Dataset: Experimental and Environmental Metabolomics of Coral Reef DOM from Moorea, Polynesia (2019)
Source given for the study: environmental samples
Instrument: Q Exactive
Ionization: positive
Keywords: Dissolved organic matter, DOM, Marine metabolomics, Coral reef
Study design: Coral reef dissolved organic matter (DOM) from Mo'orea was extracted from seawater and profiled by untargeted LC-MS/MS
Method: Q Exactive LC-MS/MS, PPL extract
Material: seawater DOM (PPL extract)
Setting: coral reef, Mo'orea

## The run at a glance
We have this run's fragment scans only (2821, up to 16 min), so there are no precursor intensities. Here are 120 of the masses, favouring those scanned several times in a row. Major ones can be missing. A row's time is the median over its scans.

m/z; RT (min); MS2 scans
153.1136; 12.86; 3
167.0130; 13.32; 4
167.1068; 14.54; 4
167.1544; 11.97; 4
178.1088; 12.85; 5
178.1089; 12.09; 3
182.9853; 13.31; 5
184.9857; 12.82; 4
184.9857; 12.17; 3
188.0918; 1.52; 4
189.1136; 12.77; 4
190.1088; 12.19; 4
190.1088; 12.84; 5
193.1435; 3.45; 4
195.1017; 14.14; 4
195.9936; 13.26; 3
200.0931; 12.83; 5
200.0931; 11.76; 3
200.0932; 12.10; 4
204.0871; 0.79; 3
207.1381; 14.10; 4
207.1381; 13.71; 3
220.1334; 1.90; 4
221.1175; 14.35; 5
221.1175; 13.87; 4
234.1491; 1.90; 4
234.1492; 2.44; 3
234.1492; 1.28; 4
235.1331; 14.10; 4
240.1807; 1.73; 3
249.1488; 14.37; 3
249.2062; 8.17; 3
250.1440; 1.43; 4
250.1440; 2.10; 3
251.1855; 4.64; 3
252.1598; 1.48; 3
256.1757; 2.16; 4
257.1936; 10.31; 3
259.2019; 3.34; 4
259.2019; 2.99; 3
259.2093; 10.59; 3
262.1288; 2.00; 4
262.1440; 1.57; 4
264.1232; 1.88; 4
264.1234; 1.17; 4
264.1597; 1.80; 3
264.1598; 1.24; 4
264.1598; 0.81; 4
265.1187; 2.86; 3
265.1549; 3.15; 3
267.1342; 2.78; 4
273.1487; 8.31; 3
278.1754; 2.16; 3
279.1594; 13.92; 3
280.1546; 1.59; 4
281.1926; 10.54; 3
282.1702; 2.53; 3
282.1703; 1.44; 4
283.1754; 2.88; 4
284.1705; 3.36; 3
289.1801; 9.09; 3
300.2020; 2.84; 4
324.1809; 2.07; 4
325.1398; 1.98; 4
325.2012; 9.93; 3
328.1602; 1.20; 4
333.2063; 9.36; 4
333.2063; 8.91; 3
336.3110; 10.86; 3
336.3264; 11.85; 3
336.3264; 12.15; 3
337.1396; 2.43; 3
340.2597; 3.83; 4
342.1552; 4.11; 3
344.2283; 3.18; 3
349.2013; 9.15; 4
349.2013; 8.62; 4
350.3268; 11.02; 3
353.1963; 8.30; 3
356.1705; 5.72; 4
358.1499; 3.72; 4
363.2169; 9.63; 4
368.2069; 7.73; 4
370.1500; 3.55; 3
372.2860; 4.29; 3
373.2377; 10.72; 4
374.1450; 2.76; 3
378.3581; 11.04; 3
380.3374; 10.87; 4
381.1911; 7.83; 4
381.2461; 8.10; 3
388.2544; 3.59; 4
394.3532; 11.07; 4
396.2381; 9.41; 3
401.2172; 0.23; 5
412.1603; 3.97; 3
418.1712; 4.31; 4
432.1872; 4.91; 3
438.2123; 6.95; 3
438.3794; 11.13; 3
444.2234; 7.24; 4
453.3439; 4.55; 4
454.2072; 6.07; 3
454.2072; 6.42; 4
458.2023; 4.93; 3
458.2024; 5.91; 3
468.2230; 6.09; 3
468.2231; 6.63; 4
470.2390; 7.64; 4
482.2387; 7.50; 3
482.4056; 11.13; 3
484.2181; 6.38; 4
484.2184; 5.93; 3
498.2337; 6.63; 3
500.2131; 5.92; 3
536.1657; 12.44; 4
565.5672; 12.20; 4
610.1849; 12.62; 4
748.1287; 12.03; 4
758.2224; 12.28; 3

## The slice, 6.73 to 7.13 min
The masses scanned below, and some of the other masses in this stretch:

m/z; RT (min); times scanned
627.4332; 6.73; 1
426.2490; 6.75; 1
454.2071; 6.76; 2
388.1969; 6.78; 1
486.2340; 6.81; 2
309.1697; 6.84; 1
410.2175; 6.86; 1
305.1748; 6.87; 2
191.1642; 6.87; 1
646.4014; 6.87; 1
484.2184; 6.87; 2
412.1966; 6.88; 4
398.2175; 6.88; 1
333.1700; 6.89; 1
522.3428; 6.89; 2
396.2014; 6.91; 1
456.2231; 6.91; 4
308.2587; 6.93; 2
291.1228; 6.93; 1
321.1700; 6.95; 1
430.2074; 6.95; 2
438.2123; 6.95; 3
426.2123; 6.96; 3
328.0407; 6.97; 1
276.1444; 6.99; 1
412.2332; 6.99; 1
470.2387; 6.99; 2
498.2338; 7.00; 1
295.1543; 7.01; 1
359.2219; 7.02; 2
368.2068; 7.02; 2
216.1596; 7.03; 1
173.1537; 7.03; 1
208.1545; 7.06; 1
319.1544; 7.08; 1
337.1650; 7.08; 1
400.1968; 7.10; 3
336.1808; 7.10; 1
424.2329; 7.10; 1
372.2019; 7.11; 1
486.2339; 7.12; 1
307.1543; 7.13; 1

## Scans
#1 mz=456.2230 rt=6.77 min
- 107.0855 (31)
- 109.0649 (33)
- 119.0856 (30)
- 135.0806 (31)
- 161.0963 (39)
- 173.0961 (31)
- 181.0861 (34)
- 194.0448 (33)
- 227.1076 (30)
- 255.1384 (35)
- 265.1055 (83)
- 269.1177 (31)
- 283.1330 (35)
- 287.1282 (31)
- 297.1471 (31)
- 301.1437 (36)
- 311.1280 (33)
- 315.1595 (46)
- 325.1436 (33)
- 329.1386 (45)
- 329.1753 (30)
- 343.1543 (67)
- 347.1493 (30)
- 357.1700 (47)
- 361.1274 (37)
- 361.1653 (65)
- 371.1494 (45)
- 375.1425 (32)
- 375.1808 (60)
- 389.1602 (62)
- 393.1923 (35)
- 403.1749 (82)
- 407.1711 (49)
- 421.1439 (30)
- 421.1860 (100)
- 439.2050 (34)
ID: Ion formula C22H34NO9+; adduct and structure open.
Assigned peaks:
- m/z 421.1860 C22H29O8+
- m/z 407.1711 C21H27O8+
- m/z 403.1749 C22H27O7+
- m/z 393.1923 C21H29O7+
- m/z 389.1602 C21H25O7+
- m/z 375.1808 C21H27O6+
- m/z 371.1494 C21H23O6+
- m/z 361.1653 C20H25O6+
- m/z 361.1274 C19H21O7+
- m/z 357.1700 C21H25O5+
- m/z 347.1493 C19H23O6+
- m/z 343.1543 C20H23O5+
- m/z 329.1753 C20H25O4+
- m/z 329.1386 C19H21O5+
- m/z 325.1436 C20H21O4+
- m/z 315.1595 C19H23O4+
- m/z 311.1280 C19H19O4+
- m/z 227.1076 C15H15O2+
- m/z 194.0448 C9H8NO4+
- m/z 181.0861 C10H13O3+
- m/z 173.0961 C12H13O+
- m/z 161.0963 C11H13O+
- m/z 135.0806 C9H11O+
- m/z 119.0856 C9H11+
- m/z 109.0649 C7H9O+
- m/z 107.0855 C8H11+

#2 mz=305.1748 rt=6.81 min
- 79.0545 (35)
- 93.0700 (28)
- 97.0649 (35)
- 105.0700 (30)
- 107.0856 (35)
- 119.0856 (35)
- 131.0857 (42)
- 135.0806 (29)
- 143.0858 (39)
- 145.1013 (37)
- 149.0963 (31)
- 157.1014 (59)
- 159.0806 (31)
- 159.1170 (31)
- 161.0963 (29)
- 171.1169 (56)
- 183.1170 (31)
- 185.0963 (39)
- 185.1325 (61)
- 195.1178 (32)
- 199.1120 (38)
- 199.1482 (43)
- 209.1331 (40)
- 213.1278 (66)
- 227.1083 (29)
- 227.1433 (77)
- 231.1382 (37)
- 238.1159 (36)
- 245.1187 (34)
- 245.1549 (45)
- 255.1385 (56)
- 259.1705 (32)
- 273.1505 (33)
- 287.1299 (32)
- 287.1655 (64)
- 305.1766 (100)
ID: Ion formula C18H25O4+; adduct and structure open.
Assigned peaks:
- m/z 305.1766 C18H25O4+ (precursor)
- m/z 287.1655 C18H23O3+
- m/z 259.1705 C17H23O2+
- m/z 255.1385 C17H19O2+
- m/z 245.1549 C16H21O2+
- m/z 231.1382 C15H19O2+
- m/z 227.1433 C16H19O+
- m/z 213.1278 C15H17O+
- m/z 209.1331 C16H17+
- m/z 199.1482 C15H19+
- m/z 199.1120 C14H15O+
- m/z 195.1178 C15H15+
- m/z 185.1325 C14H17+
- m/z 185.0963 C13H13O+
- m/z 183.1170 C14H15+
- m/z 171.1169 C13H15+
- m/z 161.0963 C11H13O+
- m/z 159.1170 C12H15+
- m/z 159.0806 C11H11O+
- m/z 157.1014 C12H13+
- m/z 149.0963 C10H13O+
- m/z 145.1013 C11H13+
- m/z 143.0858 C11H11+
- m/z 135.0806 C9H11O+
- m/z 131.0857 C10H11+
- m/z 119.0856 C9H11+
- m/z 107.0856 C8H11+
- m/z 105.0700 C8H9+
- m/z 97.0649 C6H9O+
- m/z 93.0700 C7H9+
- m/z 79.0545 C6H7+

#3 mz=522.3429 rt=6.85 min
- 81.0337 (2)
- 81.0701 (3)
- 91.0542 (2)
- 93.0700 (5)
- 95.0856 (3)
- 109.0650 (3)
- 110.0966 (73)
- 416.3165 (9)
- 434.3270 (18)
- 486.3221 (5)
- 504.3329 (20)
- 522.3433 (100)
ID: Ion formula C29H48NO7+; adduct and structure open.
Assigned peaks:
- m/z 522.3433 C29H48NO7+ (precursor)
- m/z 504.3329 C29H46NO6+
- m/z 486.3221 C29H44NO5+
- m/z 434.3270 C26H44NO4+
- m/z 416.3165 C26H42NO3+
- m/z 110.0966 C7H12N+
- m/z 109.0650 C7H9O+
- m/z 93.0700 C7H9+
- m/z 81.0701 C6H9+

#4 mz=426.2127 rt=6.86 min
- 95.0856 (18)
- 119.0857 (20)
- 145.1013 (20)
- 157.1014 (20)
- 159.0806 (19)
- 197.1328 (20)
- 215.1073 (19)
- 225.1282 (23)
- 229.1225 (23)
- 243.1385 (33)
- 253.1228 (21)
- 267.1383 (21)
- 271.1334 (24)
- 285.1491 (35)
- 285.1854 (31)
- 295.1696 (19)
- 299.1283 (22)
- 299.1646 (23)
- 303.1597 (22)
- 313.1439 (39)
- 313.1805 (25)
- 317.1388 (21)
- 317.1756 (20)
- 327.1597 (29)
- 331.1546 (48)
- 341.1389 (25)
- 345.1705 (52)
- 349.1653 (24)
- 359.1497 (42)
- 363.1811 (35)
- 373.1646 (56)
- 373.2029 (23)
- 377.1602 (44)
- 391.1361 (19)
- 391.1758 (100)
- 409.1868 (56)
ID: Likely formula C21H28O8 ([M+NH4]+, ion C21H32NO8+).
Assigned peaks:
- m/z 409.1868 C21H29O8+
- m/z 391.1758 C21H27O7+
- m/z 377.1602 C20H25O7+
- m/z 373.1646 C21H25O6+
- m/z 363.1811 C20H27O6+
- m/z 359.1497 C20H23O6+
- m/z 349.1653 C19H25O6+
- m/z 345.1705 C20H25O5+
- m/z 341.1389 C20H21O5+
- m/z 331.1546 C19H23O5+
- m/z 327.1597 C20H23O4+
- m/z 317.1756 C19H25O4+
- m/z 317.1388 C18H21O5+
- m/z 313.1805 C20H25O3+
- m/z 313.1439 C19H21O4+
- m/z 303.1597 C18H23O4+
- m/z 299.1646 C19H23O3+
- m/z 299.1283 C18H19O4+
- m/z 295.1696 C20H23O2+
- m/z 285.1854 C19H25O2+
- m/z 285.1491 C18H21O3+
- m/z 267.1383 C18H19O2+
- m/z 243.1385 C16H19O2+
- m/z 229.1225 C15H17O2+
- m/z 225.1282 C16H17O+
- m/z 215.1073 C14H15O2+
- m/z 197.1328 C15H17+
- m/z 159.0806 C11H11O+
- m/z 157.1014 C12H13+
- m/z 145.1013 C11H13+
- m/z 119.0857 C9H11+
- m/z 95.0856 C7H11+

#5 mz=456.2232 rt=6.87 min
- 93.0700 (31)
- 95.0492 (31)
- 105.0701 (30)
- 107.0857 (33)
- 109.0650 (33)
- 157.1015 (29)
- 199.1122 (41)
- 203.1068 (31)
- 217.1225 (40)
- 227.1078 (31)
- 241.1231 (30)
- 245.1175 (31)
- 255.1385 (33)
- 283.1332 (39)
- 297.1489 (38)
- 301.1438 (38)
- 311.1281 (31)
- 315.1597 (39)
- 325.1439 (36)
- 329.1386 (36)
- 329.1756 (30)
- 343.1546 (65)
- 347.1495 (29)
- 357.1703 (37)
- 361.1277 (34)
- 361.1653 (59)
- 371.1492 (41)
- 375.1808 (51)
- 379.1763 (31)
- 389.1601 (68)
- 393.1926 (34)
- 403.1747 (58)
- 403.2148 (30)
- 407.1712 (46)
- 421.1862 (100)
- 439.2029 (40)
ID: Likely formula C22H30O9 ([M+NH4]+, ion C22H34NO9+).
Assigned peaks:
- m/z 421.1862 C22H29O8+
- m/z 407.1712 C21H27O8+
- m/z 403.1747 C22H27O7+
- m/z 393.1926 C21H29O7+
- m/z 389.1601 C21H25O7+
- m/z 379.1763 C20H27O7+
- m/z 375.1808 C21H27O6+
- m/z 371.1492 C21H23O6+
- m/z 361.1653 C20H25O6+
- m/z 361.1277 C19H21O7+
- m/z 357.1703 C21H25O5+
- m/z 347.1495 C19H23O6+
- m/z 343.1546 C20H23O5+
- m/z 329.1756 C20H25O4+
- m/z 329.1386 C19H21O5+
- m/z 325.1439 C20H21O4+
- m/z 315.1597 C19H23O4+
- m/z 311.1281 C19H19O4+
- m/z 297.1489 C19H21O3+
- m/z 245.1175 C15H17O3+
- m/z 241.1231 C16H17O2+
- m/z 227.1078 C15H15O2+
- m/z 217.1225 C14H17O2+
- m/z 203.1068 C13H15O2+
- m/z 199.1122 C14H15O+
- m/z 157.1015 C12H13+
- m/z 109.0650 C7H9O+
- m/z 107.0857 C8H11+
- m/z 105.0701 C8H9+
- m/z 95.0492 C6H7O+
- m/z 93.0700 C7H9+

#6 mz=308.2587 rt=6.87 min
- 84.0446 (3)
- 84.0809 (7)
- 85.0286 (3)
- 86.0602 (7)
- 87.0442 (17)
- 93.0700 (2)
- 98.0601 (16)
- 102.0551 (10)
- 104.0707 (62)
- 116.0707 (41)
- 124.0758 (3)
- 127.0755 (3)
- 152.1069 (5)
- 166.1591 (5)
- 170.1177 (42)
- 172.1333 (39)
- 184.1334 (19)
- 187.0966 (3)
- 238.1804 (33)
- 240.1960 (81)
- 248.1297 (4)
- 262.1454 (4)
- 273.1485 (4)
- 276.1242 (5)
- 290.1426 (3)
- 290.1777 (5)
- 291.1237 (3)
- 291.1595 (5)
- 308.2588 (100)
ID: Ion formula C19H34NO2+; adduct and structure open.
Assigned peaks:
- m/z 308.2588 C19H34NO2+ (precursor)
- m/z 240.1960 C14H26NO2+
- m/z 238.1804 C14H24NO2+
- m/z 184.1334 C10H18NO2+
- m/z 172.1333 C9H18NO2+
- m/z 170.1177 C9H16NO2+
- m/z 166.1591 C11H20N+
- m/z 152.1069 C9H14NO+
- m/z 116.0707 C5H10NO2+
- m/z 104.0707 C4H10NO2+
- m/z 102.0551 C4H8NO2+
- m/z 98.0601 C5H8NO+
- m/z 87.0442 C4H7O2+
- m/z 86.0602 C4H8NO+
- m/z 84.0809 C5H10N+

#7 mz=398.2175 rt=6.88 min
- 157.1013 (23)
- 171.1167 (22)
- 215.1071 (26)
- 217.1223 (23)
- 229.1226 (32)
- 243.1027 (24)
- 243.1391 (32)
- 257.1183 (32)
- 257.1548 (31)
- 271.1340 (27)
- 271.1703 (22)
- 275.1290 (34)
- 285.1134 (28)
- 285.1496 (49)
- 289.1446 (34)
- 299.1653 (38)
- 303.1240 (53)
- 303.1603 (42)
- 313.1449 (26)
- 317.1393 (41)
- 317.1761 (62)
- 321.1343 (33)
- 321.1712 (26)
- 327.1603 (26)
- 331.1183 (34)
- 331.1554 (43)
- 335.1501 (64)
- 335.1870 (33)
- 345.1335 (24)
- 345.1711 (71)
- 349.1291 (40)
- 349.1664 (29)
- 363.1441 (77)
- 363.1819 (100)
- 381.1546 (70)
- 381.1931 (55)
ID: Likely formula C20H28O7 ([M+NH4]+, ion C20H32NO7+).
Assigned peaks:
- m/z 363.1819 C20H27O6+
- m/z 345.1711 C20H25O5+
- m/z 335.1501 C18H23O6+
- m/z 331.1554 C19H23O5+
- m/z 327.1603 C20H23O4+
- m/z 321.1712 C18H25O5+
- m/z 321.1343 C17H21O6+
- m/z 317.1761 C19H25O4+
- m/z 317.1393 C18H21O5+
- m/z 313.1449 C19H21O4+
- m/z 303.1603 C18H23O4+
- m/z 303.1240 C17H19O5+
- m/z 299.1653 C19H23O3+
- m/z 289.1446 C17H21O4+
- m/z 285.1496 C18H21O3+
- m/z 285.1134 C17H17O4+
- m/z 271.1703 C18H23O2+
- m/z 271.1340 C17H19O3+
- m/z 257.1548 C17H21O2+
- m/z 217.1223 C14H17O2+
- m/z 215.1071 C14H15O2+
- m/z 171.1167 C13H15+
- m/z 157.1013 C12H13+

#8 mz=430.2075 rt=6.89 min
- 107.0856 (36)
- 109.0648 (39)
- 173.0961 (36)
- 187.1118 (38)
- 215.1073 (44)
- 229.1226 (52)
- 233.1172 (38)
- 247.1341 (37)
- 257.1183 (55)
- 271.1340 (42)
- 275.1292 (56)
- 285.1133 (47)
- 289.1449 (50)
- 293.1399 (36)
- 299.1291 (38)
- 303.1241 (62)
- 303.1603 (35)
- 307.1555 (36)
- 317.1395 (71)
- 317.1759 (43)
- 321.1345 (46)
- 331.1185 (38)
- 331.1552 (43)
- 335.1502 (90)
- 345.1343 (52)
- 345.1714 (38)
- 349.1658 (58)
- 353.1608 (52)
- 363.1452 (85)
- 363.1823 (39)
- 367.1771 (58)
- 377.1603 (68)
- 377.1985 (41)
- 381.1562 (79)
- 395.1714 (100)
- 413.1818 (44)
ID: Likely formula C20H28O9 ([M+NH4]+, ion C20H32NO9+).
Assigned peaks:
- m/z 413.1818 C20H29O9+
- m/z 395.1714 C20H27O8+
- m/z 381.1562 C19H25O8+
- m/z 377.1603 C20H25O7+
- m/z 363.1452 C19H23O7+
- m/z 353.1608 C18H25O7+
- m/z 349.1658 C19H25O6+
- m/z 345.1343 C19H21O6+
- m/z 335.1502 C18H23O6+
- m/z 331.1552 C19H23O5+
- m/z 331.1185 C18H19O6+
- m/z 321.1345 C17H21O6+
- m/z 317.1759 C19H25O4+
- m/z 317.1395 C18H21O5+
- m/z 307.1555 C17H23O5+
- m/z 303.1603 C18H23O4+
- m/z 303.1241 C17H19O5+
- m/z 299.1291 C18H19O4+
- m/z 289.1449 C17H21O4+
- m/z 285.1133 C17H17O4+
- m/z 271.1340 C17H19O3+
- m/z 247.1341 C15H19O3+
- m/z 233.1172 C14H17O3+
- m/z 229.1226 C15H17O2+
- m/z 215.1073 C14H15O2+
- m/z 187.1118 C13H15O+
- m/z 173.0961 C12H13O+
- m/z 109.0648 C7H9O+
- m/z 107.0856 C8H11+

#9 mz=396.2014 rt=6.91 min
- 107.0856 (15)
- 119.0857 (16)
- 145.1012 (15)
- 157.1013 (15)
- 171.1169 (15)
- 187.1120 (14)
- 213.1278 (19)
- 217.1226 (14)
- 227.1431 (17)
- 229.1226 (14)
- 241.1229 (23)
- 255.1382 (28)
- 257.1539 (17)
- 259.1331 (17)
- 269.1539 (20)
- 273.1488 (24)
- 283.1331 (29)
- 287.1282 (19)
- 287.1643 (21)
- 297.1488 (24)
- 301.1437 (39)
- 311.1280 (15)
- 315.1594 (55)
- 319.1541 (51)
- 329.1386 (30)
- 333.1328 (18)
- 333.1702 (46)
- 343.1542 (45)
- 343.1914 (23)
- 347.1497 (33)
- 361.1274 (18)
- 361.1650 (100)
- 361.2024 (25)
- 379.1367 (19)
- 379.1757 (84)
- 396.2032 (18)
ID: Likely formula C20H26O7 ([M+NH4]+, ion C20H30NO7+).
Assigned peaks:
- m/z 396.2032 C20H30NO7+ (precursor)
- m/z 379.1757 C20H27O7+
- m/z 361.1650 C20H25O6+
- m/z 347.1497 C19H23O6+
- m/z 343.1542 C20H23O5+
- m/z 333.1702 C19H25O5+
- m/z 333.1328 C18H21O6+
- m/z 329.1386 C19H21O5+
- m/z 319.1541 C18H23O5+
- m/z 315.1594 C19H23O4+
- m/z 311.1280 C19H19O4+
- m/z 301.1437 C18H21O4+
- m/z 297.1488 C19H21O3+
- m/z 287.1643 C18H23O3+
- m/z 287.1282 C17H19O4+
- m/z 283.1331 C18H19O3+
- m/z 273.1488 C17H21O3+
- m/z 269.1539 C18H21O2+
- m/z 259.1331 C16H19O3+
- m/z 257.1539 C17H21O2+
- m/z 255.1382 C17H19O2+
- m/z 229.1226 C15H17O2+
- m/z 227.1431 C16H19O+
- m/z 217.1226 C14H17O2+
- m/z 213.1278 C15H17O+
- m/z 187.1120 C13H15O+
- m/z 171.1169 C13H15+
- m/z 157.1013 C12H13+
- m/z 145.1012 C11H13+
- m/z 119.0857 C9H11+
- m/z 107.0856 C8H11+

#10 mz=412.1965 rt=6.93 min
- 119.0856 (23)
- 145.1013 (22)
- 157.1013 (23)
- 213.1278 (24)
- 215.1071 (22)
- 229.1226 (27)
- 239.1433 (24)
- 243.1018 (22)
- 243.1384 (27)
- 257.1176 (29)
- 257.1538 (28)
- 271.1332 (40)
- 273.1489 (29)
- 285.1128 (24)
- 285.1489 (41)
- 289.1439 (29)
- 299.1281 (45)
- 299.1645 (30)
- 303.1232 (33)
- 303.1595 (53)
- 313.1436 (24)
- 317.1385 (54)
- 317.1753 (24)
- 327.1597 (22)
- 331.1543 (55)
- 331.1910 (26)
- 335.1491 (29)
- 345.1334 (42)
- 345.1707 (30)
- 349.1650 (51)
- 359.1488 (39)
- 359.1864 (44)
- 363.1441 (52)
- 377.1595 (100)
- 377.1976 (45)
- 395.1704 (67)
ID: Likely formula C20H26O8 ([M+NH4]+, ion C20H30NO8+).
Assigned peaks:
- m/z 395.1704 C20H27O8+
- m/z 377.1595 C20H25O7+
- m/z 363.1441 C19H23O7+
- m/z 359.1488 C20H23O6+
- m/z 349.1650 C19H25O6+
- m/z 345.1334 C19H21O6+
- m/z 335.1491 C18H23O6+
- m/z 331.1543 C19H23O5+
- m/z 317.1753 C19H25O4+
- m/z 317.1385 C18H21O5+
- m/z 313.1436 C19H21O4+
- m/z 303.1595 C18H23O4+
- m/z 303.1232 C17H19O5+
- m/z 299.1645 C19H23O3+
- m/z 299.1281 C18H19O4+
- m/z 289.1439 C17H21O4+
- m/z 285.1489 C18H21O3+
- m/z 285.1128 C17H17O4+
- m/z 273.1489 C17H21O3+
- m/z 271.1332 C17H19O3+
- m/z 257.1538 C17H21O2+
- m/z 243.1384 C16H19O2+
- m/z 239.1433 C17H19O+
- m/z 229.1226 C15H17O2+
- m/z 215.1071 C14H15O2+
- m/z 213.1278 C15H17O+
- m/z 157.1013 C12H13+
- m/z 145.1013 C11H13+
- m/z 119.0856 C9H11+

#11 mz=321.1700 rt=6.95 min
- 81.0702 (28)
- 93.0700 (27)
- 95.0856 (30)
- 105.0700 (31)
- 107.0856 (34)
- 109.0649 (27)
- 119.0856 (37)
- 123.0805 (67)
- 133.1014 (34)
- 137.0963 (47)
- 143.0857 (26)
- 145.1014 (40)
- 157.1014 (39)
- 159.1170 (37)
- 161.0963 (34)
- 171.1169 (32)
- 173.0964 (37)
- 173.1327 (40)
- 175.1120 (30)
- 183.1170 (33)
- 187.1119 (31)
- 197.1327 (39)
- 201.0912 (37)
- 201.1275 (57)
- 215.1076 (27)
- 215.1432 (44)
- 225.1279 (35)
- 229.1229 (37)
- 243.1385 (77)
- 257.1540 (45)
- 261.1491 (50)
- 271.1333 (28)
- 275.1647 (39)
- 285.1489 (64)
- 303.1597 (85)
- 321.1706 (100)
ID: Ion formula C18H25O5+; adduct and structure open.
Assigned peaks:
- m/z 321.1706 C18H25O5+ (precursor)
- m/z 303.1597 C18H23O4+
- m/z 285.1489 C18H21O3+
- m/z 275.1647 C17H23O3+
- m/z 271.1333 C17H19O3+
- m/z 261.1491 C16H21O3+
- m/z 257.1540 C17H21O2+
- m/z 243.1385 C16H19O2+
- m/z 229.1229 C15H17O2+
- m/z 225.1279 C16H17O+
- m/z 215.1432 C15H19O+
- m/z 215.1076 C14H15O2+
- m/z 201.1275 C14H17O+
- m/z 201.0912 C13H13O2+
- m/z 197.1327 C15H17+
- m/z 187.1119 C13H15O+
- m/z 183.1170 C14H15+
- m/z 175.1120 C12H15O+
- m/z 173.1327 C13H17+
- m/z 173.0964 C12H13O+
- m/z 171.1169 C13H15+
- m/z 161.0963 C11H13O+
- m/z 159.1170 C12H15+
- m/z 157.1014 C12H13+
- m/z 145.1014 C11H13+
- m/z 143.0857 C11H11+
- m/z 137.0963 C9H13O+
- m/z 133.1014 C10H13+
- m/z 123.0805 C8H11O+
- m/z 119.0856 C9H11+
- m/z 109.0649 C7H9O+
- m/z 107.0856 C8H11+
- m/z 105.0700 C8H9+
- m/z 95.0856 C7H11+
- m/z 93.0700 C7H9+
- m/z 81.0702 C6H9+

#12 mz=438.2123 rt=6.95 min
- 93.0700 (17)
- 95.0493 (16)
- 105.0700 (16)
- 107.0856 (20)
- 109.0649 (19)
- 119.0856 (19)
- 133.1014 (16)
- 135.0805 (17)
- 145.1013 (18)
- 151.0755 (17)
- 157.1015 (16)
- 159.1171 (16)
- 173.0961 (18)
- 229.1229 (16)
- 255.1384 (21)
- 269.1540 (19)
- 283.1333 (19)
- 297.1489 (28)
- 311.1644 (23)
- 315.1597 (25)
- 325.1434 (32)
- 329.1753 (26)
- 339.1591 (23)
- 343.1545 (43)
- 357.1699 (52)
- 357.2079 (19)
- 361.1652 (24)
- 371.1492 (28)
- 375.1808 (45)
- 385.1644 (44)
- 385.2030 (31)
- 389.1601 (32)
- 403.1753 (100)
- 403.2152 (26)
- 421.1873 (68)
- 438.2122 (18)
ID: Likely formula C22H28O8 ([M+NH4]+, ion C22H32NO8+).
Assigned peaks:
- m/z 438.2122 C22H32NO8+ (precursor)
- m/z 421.1873 C22H29O8+
- m/z 403.1753 C22H27O7+
- m/z 389.1601 C21H25O7+
- m/z 385.1644 C22H25O6+
- m/z 375.1808 C21H27O6+
- m/z 371.1492 C21H23O6+
- m/z 361.1652 C20H25O6+
- m/z 357.1699 C21H25O5+
- m/z 343.1545 C20H23O5+
- m/z 339.1591 C21H23O4+
- m/z 329.1753 C20H25O4+
- m/z 325.1434 C20H21O4+
- m/z 315.1597 C19H23O4+
- m/z 311.1644 C20H23O3+
- m/z 297.1489 C19H21O3+
- m/z 269.1540 C18H21O2+
- m/z 255.1384 C17H19O2+
- m/z 229.1229 C15H17O2+
- m/z 173.0961 C12H13O+
- m/z 159.1171 C12H15+
- m/z 157.1015 C12H13+
- m/z 151.0755 C9H11O2+
- m/z 145.1013 C11H13+
- m/z 135.0805 C9H11O+
- m/z 133.1014 C10H13+
- m/z 119.0856 C9H11+
- m/z 109.0649 C7H9O+
- m/z 107.0856 C8H11+
- m/z 105.0700 C8H9+
- m/z 95.0493 C6H7O+
- m/z 93.0700 C7H9+

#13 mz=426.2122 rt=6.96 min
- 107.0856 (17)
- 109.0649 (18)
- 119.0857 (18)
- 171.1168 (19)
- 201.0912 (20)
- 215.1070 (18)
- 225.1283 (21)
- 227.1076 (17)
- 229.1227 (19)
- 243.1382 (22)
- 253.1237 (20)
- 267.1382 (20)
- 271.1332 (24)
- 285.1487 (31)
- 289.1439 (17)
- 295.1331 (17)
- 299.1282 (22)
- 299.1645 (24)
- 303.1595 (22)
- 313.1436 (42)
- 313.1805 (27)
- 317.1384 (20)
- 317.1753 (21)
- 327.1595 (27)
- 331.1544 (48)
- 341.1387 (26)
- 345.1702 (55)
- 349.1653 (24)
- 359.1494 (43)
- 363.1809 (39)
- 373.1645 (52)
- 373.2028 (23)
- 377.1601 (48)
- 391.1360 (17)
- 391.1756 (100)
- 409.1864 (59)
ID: Likely formula C21H28O8 ([M+NH4]+, ion C21H32NO8+).
Assigned peaks:
- m/z 409.1864 C21H29O8+
- m/z 391.1756 C21H27O7+
- m/z 377.1601 C20H25O7+
- m/z 373.1645 C21H25O6+
- m/z 363.1809 C20H27O6+
- m/z 359.1494 C20H23O6+
- m/z 349.1653 C19H25O6+
- m/z 345.1702 C20H25O5+
- m/z 341.1387 C20H21O5+
- m/z 331.1544 C19H23O5+
- m/z 327.1595 C20H23O4+
- m/z 317.1753 C19H25O4+
- m/z 317.1384 C18H21O5+
- m/z 313.1805 C20H25O3+
- m/z 313.1436 C19H21O4+
- m/z 303.1595 C18H23O4+
- m/z 299.1645 C19H23O3+
- m/z 299.1282 C18H19O4+
- m/z 295.1331 C19H19O3+
- m/z 289.1439 C17H21O4+
- m/z 285.1487 C18H21O3+
- m/z 267.1382 C18H19O2+
- m/z 243.1382 C16H19O2+
- m/z 229.1227 C15H17O2+
- m/z 227.1076 C15H15O2+
- m/z 225.1283 C16H17O+
- m/z 215.1070 C14H15O2+
- m/z 201.0912 C13H13O2+
- m/z 171.1168 C13H15+
- m/z 119.0857 C9H11+
- m/z 109.0649 C7H9O+
- m/z 107.0856 C8H11+

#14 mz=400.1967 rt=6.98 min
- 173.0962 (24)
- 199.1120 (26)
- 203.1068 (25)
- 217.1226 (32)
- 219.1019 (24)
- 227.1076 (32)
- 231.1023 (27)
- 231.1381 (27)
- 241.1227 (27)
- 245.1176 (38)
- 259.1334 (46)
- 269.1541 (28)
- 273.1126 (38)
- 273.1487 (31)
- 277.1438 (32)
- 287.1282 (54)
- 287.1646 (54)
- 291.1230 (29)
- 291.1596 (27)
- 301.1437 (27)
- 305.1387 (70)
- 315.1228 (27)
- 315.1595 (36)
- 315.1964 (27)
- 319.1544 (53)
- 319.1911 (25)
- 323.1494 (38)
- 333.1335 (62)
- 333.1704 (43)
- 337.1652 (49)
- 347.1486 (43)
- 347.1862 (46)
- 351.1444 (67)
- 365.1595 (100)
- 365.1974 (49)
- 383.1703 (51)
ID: Likely formula C19H26O8 ([M+NH4]+, ion C19H30NO8+).
Assigned peaks:
- m/z 383.1703 C19H27O8+
- m/z 365.1595 C19H25O7+
- m/z 351.1444 C18H23O7+
- m/z 347.1486 C19H23O6+
- m/z 337.1652 C18H25O6+
- m/z 333.1335 C18H21O6+
- m/z 323.1494 C17H23O6+
- m/z 319.1544 C18H23O5+
- m/z 315.1228 C18H19O5+
- m/z 305.1387 C17H21O5+
- m/z 301.1437 C18H21O4+
- m/z 291.1596 C17H23O4+
- m/z 291.1230 C16H19O5+
- m/z 287.1646 C18H23O3+
- m/z 287.1282 C17H19O4+
- m/z 277.1438 C16H21O4+
- m/z 273.1487 C17H21O3+
- m/z 273.1126 C16H17O4+
- m/z 269.1541 C18H21O2+
- m/z 259.1334 C16H19O3+
- m/z 241.1227 C16H17O2+
- m/z 231.1381 C15H19O2+
- m/z 219.1019 C13H15O3+
- m/z 217.1226 C14H17O2+
- m/z 203.1068 C13H15O2+
- m/z 199.1120 C14H15O+
- m/z 173.0962 C12H13O+

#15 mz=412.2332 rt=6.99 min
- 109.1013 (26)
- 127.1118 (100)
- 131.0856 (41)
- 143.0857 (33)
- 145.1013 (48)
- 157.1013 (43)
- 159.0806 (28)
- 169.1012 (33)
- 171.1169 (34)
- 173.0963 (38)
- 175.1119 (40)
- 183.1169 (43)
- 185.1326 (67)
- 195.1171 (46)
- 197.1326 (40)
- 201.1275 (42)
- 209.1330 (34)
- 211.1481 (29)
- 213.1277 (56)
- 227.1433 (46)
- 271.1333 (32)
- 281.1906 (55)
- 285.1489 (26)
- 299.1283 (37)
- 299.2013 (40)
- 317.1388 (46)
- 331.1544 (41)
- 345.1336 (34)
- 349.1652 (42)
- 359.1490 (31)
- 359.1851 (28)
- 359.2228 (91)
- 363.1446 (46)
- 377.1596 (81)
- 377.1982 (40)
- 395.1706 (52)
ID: Likely formula C21H30O7 ([M+NH4]+, ion C21H34NO7+).
Assigned peaks:
- m/z 359.1851 C21H27O5+
- m/z 349.1652 C19H25O6+
- m/z 331.1544 C19H23O5+
- m/z 317.1388 C18H21O5+
- m/z 299.2013 C20H27O2+
- m/z 299.1283 C18H19O4+
- m/z 285.1489 C18H21O3+
- m/z 281.1906 C20H25O+
- m/z 213.1277 C15H17O+
- m/z 211.1481 C16H19+
- m/z 209.1330 C16H17+
- m/z 201.1275 C14H17O+
- m/z 197.1326 C15H17+
- m/z 195.1171 C15H15+
- m/z 185.1326 C14H17+
- m/z 183.1169 C14H15+
- m/z 175.1119 C12H15O+
- m/z 173.0963 C12H13O+
- m/z 171.1169 C13H15+
- m/z 169.1012 C13H13+
- m/z 159.0806 C11H11O+
- m/z 157.1013 C12H13+
- m/z 145.1013 C11H13+
- m/z 143.0857 C11H11+
- m/z 131.0856 C10H11+
- m/z 127.1118 C8H15O+
- m/z 109.1013 C8H13+

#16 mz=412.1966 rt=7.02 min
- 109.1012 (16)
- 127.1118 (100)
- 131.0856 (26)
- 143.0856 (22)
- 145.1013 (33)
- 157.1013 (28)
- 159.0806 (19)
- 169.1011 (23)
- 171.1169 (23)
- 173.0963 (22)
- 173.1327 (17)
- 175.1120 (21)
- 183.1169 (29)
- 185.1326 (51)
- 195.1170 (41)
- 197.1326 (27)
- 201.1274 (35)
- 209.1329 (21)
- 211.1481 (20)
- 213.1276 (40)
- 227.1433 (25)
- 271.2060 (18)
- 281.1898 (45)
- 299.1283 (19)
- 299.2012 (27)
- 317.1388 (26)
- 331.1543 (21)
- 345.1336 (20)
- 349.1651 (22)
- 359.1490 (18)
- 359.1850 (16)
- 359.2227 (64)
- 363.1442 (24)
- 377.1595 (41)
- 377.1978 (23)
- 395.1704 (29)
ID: Likely formula C20H26O8 ([M+NH4]+, ion C20H30NO8+).
Assigned peaks:
- m/z 395.1704 C20H27O8+
- m/z 377.1595 C20H25O7+
- m/z 363.1442 C19H23O7+
- m/z 359.1490 C20H23O6+
- m/z 349.1651 C19H25O6+
- m/z 345.1336 C19H21O6+
- m/z 331.1543 C19H23O5+
- m/z 317.1388 C18H21O5+
- m/z 299.1283 C18H19O4+
- m/z 271.2060 C19H27O+
- m/z 227.1433 C16H19O+
- m/z 213.1276 C15H17O+
- m/z 211.1481 C16H19+
- m/z 209.1329 C16H17+
- m/z 201.1274 C14H17O+
- m/z 197.1326 C15H17+
- m/z 195.1170 C15H15+
- m/z 185.1326 C14H17+
- m/z 183.1169 C14H15+
- m/z 175.1120 C12H15O+
- m/z 173.1327 C13H17+
- m/z 173.0963 C12H13O+
- m/z 171.1169 C13H15+
- m/z 169.1011 C13H13+
- m/z 159.0806 C11H11O+
- m/z 157.1013 C12H13+
- m/z 145.1013 C11H13+
- m/z 143.0856 C11H11+
- m/z 131.0856 C10H11+
- m/z 127.1118 C8H15O+
- m/z 109.1012 C8H13+

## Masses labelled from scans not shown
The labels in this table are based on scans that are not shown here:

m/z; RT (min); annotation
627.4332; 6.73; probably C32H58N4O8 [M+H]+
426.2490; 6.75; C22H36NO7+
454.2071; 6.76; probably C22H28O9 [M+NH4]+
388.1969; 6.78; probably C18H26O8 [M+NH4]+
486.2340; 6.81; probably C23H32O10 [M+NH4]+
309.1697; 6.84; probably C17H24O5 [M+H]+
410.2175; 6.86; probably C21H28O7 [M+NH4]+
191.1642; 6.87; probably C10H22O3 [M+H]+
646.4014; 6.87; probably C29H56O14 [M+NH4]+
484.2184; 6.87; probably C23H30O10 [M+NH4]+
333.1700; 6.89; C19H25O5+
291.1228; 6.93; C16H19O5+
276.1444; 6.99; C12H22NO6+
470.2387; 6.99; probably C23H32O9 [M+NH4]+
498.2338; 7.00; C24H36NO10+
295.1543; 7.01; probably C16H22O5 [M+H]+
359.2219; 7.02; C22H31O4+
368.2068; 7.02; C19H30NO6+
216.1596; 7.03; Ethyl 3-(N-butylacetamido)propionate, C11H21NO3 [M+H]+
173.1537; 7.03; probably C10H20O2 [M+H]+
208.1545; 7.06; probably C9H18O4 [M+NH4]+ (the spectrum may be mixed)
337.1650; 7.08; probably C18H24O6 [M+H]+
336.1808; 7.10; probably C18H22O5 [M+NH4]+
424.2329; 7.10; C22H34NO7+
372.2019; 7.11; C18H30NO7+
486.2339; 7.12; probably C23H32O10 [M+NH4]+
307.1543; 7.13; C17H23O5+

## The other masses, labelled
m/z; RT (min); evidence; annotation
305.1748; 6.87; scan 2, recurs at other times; C18H25O4+ (perhaps background, or a peak's tail)
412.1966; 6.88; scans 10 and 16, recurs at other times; probably C20H26O8 [M+NH4]+ (perhaps background, or a peak's tail)
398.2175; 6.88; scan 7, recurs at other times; probably C20H28O7 [M+NH4]+ (perhaps background, or a peak's tail)
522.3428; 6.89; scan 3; C29H48NO7+
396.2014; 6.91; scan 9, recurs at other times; probably C20H26O7 [M+NH4]+ (perhaps background, or a peak's tail)
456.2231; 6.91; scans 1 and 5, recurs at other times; probably C22H30O9 [M+NH4]+ (perhaps background, or a peak's tail)
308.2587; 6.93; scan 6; C19H34NO2+
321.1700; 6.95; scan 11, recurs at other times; C18H25O5+ (perhaps background, or a peak's tail)
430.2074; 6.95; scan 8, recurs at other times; probably C20H28O9 [M+NH4]+ (perhaps background, or a peak's tail)
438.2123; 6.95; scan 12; probably C22H28O8 [M+NH4]+
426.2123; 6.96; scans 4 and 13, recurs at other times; probably C21H28O8 [M+NH4]+ (perhaps background, or a peak's tail)
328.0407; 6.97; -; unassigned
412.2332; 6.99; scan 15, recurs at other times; probably C21H30O7 [M+NH4]+ (perhaps background, or a peak's tail)
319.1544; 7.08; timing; probably [M+H]+ of the molecule that gives 336.1808 (C18H22O5)
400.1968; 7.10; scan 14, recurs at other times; probably C19H26O8 [M+NH4]+ (perhaps background, or a peak's tail)

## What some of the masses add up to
- At 7.10 min, 2 masses probably come from one molecule, C18H22O5: 336.1808 [M+NH4]+ and 319.1544 [M+H]+.